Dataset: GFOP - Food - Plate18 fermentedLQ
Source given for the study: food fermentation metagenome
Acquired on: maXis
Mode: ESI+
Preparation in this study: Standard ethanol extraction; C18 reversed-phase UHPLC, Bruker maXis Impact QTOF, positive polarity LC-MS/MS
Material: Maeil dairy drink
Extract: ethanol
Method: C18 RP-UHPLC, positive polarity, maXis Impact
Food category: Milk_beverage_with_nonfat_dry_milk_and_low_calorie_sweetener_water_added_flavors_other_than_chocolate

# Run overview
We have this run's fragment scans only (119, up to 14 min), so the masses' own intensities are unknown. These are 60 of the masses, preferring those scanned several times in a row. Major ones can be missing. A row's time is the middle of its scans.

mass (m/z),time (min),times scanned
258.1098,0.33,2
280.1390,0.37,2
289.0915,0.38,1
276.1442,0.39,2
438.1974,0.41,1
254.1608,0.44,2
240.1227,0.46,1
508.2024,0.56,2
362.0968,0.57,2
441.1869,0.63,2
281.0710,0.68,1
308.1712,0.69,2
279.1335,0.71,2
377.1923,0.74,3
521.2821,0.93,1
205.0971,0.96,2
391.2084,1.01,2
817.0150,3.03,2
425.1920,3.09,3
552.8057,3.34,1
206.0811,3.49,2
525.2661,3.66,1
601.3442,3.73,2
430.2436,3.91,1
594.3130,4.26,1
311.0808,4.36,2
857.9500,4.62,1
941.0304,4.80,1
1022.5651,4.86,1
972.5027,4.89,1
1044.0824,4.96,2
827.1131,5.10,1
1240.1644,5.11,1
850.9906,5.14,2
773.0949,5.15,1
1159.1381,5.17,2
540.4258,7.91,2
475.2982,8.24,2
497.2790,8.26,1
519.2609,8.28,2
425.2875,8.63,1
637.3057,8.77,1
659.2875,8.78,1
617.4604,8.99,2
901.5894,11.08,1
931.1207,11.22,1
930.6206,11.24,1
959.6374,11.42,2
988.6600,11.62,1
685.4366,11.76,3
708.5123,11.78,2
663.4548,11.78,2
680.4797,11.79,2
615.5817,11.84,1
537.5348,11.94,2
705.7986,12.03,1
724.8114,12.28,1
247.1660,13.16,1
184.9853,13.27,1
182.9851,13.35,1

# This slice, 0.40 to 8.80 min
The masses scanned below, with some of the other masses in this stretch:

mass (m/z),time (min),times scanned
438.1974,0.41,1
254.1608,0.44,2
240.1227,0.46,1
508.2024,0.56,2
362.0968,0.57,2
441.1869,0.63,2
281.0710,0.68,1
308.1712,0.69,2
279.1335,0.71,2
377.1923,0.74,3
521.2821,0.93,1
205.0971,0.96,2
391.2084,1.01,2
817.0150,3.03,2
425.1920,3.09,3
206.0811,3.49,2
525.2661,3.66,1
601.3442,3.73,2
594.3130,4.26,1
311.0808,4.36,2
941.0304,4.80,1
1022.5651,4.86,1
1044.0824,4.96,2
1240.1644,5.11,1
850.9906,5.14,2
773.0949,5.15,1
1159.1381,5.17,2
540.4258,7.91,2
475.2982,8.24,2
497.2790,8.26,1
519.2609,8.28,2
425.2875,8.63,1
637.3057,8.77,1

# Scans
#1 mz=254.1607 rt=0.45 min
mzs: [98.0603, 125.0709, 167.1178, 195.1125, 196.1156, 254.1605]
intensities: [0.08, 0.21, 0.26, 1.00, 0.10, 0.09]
[M+H]+ of C11H19N5O2; a weak lead is Verpacamide A, NC(N)=NCCCC1NC(=O)C2CCCN2C1=O or something close to it. Estimated probability 0.68.
Peak formulas, by exact mass: 98.0603: C5H8NO+; 125.0709: C6H9N2O+; 167.1178: C9H15N2O+ loss of C2H5N3O; 195.1125: C10H15N2O2+ loss of CH5N3; 254.1605: C11H20N5O2+ (precursor)

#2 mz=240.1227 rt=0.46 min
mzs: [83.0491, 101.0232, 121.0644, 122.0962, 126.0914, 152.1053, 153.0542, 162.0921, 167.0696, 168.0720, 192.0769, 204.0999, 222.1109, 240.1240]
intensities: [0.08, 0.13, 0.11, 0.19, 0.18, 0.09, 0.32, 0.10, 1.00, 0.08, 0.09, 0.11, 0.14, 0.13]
Likely formula C12H17NO4 ([M+H]+, ion C12H18NO4+). Estimated probability 0.89.
Peak formulas, by exact mass: 83.0491: C5H7O+; 101.0232: C4H5O3+; 121.0644: C8H9O+; 122.0962: C8H12N+; 126.0914: C7H12NO+; 153.0542: C8H9O3+ loss of C4H9NO; 162.0921: C10H12NO+ loss of C2H6O3; 167.0696: C9H11O3+ loss of C3H7NO; 240.1240: C12H18NO4+ (precursor)

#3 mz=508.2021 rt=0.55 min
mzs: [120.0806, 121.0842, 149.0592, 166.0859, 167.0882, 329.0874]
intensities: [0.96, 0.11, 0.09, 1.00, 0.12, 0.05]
Ion formula probably C21H34NO13+. Another ion of the same compound would help confirm this. Estimated probability 0.52.
Peak formulas, by exact mass: 120.0806: C8H10N+; 149.0592: C9H9O2+; 166.0859: C9H12NO2+; 329.0874: C14H17O9+

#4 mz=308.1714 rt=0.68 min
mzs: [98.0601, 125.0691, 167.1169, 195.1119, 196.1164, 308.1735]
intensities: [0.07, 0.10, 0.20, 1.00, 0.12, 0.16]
Likely formula C14H21N5O3 ([M+H]+, ion C14H22N5O3+). Estimated probability 0.81.
Peak formulas, by exact mass: 98.0601: C5H8NO+; 167.1169: C9H15N2O+; 195.1119: C10H15N2O2+; 308.1735: C14H22N5O3+ (precursor)

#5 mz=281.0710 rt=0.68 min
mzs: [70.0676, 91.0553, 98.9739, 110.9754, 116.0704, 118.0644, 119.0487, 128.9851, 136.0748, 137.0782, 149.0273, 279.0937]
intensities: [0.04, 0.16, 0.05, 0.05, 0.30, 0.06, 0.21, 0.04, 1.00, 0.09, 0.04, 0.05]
By mass alone: 118.0644 C8H8N+.

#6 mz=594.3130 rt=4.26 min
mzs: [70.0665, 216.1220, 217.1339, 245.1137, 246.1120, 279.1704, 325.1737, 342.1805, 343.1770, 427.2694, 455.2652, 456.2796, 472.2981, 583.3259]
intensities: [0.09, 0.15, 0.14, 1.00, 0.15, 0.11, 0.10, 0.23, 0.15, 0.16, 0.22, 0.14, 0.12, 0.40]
Unknown.

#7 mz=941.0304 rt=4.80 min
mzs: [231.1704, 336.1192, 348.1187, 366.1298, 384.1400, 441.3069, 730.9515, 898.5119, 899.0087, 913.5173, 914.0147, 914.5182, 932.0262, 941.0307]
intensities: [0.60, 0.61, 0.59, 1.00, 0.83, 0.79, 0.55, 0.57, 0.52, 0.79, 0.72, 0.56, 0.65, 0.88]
Precursor loses HCN to 914.0147.

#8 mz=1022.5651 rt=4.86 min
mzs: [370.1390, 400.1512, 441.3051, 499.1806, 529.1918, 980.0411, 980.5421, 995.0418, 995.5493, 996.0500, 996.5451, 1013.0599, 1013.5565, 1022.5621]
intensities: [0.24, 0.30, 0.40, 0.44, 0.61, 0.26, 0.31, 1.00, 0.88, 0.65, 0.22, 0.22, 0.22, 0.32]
Precursor loses HCN to 995.5493.

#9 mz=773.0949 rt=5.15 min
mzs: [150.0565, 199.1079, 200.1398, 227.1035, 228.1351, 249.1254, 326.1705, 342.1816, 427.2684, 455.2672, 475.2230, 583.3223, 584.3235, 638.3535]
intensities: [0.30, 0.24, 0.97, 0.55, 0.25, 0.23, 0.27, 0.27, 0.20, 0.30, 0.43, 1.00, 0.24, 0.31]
Not annotated.

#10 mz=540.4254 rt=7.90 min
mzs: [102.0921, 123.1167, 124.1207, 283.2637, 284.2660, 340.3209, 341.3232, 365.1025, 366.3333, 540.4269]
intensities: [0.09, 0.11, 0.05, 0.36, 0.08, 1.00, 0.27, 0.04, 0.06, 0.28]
Likely formula C31H57NO6 ([M+H]+, ion C31H58NO6+). Estimated probability 0.81. Likely class: Fatty Acyls.
Chance of each structure for C31H57NO6 [M+H]+: CCCCCCCCCCCCCCCC(=O)OCCN1C(C)(C)CC(OC(=O)CCC(=O)O)CC1(C)C (in silico): 23%; other: 77%
Peak formulas, by exact mass: 102.0921: C5H12NO+; 123.1167: C9H15+; 283.2637: C18H35O2+; 340.3209: C21H42NO2+; 540.4269: C31H58NO6+ (precursor)

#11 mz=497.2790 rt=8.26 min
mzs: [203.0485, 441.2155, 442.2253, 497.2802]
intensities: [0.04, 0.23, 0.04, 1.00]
Likely formula C28H43O4P ([M+Na]+, ion C28H43NaO4P+). Another ion of the same compound would help confirm this. Estimated probability 0.84.
Peak formulas, by exact mass: 441.2155: C24H35NaO4P+ loss of C4H8; 442.2253: C24H36NaO4P+•; 497.2802: C28H43NaO4P+ (precursor)

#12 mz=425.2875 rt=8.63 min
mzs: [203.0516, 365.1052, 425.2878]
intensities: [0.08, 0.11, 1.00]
Ion formula probably C22H42NaO6+. Another ion of the same compound would help confirm this.

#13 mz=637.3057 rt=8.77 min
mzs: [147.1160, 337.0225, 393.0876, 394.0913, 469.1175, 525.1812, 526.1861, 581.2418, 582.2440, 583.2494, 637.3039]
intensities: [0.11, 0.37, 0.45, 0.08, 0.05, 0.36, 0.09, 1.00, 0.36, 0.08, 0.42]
Ion formula probably C33H51O8P2+. Estimated probability 0.58.
Chance of each structure for C33H50O8P2 [M+H]+: CC(C)(C)c1ccc(OP2(=O)OCC3(CO2)COP(=O)(Oc2ccc(C(C)(C)C)cc2C(C)(C)C)OC3)c(C(C)(C)C)c1: 47%; other: 53%
Peak formulas, by exact mass: 147.1160: C11H15+; 337.0225: C11H15O8P2+; 393.0876: C15H23O8P2+; 469.1175: C21H27O8P2+; 525.1812: C25H35O8P2+; 581.2418: C29H43O8P2+ loss of C4H8; 637.3039: C33H51O8P2+ (precursor)

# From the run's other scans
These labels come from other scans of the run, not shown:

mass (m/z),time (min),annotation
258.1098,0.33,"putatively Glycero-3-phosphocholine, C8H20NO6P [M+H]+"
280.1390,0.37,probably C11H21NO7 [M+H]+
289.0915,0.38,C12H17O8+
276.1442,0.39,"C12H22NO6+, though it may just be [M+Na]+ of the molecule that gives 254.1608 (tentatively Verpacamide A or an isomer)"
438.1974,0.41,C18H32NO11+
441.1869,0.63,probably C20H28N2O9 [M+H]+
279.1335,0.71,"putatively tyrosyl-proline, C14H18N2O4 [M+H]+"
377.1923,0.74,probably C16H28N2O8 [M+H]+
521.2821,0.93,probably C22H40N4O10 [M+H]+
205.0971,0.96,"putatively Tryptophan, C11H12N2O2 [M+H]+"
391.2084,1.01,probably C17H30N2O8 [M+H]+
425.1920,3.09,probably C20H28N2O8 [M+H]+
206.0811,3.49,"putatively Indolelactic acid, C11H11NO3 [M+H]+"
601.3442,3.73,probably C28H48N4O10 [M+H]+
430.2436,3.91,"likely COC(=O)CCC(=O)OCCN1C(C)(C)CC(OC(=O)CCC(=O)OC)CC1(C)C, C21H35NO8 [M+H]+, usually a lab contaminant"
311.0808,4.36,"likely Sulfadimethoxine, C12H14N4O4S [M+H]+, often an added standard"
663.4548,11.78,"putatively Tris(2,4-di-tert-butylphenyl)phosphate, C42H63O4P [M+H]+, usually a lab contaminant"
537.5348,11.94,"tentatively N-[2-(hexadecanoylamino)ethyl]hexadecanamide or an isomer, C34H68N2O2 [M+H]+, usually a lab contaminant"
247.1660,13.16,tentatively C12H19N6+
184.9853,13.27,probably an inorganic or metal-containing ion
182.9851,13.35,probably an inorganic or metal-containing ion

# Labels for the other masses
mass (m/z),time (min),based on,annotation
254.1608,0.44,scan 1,"tentatively Verpacamide A or an isomer, C11H19N5O2 [M+H]+"
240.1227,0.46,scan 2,probably C12H17NO4 [M+H]+
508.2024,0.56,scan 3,tentatively C21H34NO13+
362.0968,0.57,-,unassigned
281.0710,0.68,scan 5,unassigned
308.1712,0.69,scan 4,probably C14H21N5O3 [M+H]+
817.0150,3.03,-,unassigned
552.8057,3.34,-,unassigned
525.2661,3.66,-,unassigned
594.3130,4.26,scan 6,unassigned
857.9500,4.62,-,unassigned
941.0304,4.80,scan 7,unassigned
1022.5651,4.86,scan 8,unassigned
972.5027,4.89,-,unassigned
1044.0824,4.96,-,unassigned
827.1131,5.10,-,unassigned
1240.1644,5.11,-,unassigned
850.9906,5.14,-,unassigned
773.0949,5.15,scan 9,unassigned
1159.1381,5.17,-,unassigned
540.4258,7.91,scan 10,probably C31H57NO6 [M+H]+
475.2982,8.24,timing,probably [M+H]+ of the molecule that gives 497.2790 (C28H43O4P)
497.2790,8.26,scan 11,probably C28H43O4P [M+Na]+
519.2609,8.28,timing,probably [M+2Na-H]+ of the molecule that gives 497.2790 (C28H43O4P)
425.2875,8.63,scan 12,tentatively C22H42NaO6+
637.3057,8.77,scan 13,tentatively C33H51O8P2+
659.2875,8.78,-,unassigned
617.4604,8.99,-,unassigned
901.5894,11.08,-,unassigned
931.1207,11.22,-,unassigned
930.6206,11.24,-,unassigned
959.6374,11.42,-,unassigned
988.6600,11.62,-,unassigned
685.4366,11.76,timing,"probably [M+Na]+ of the molecule that gives 663.4548 (putatively Tris(2,4-di-tert-butylphenyl)phosphate), usually a lab contaminant"
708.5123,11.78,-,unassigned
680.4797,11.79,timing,"probably [M+NH4]+ of the molecule that gives 663.4548 (putatively Tris(2,4-di-tert-butylphenyl)phosphate), usually a lab contaminant"
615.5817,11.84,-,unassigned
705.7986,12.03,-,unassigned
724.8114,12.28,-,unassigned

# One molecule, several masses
- At 8.26 min, 3 masses probably come from one molecule, C28H43O4P: 497.2790 [M+Na]+, 475.2982 [M+H]+ and 519.2609 [M+2Na-H]+.
- At 11.78 min, 3 masses probably come from one molecule, putatively Tris(2,4-di-tert-butylphenyl)phosphate (C42H63O4P), usually a lab contaminant: 663.4548 [M+H]+, 685.4366 [M+Na]+ and 680.4797 [M+NH4]+.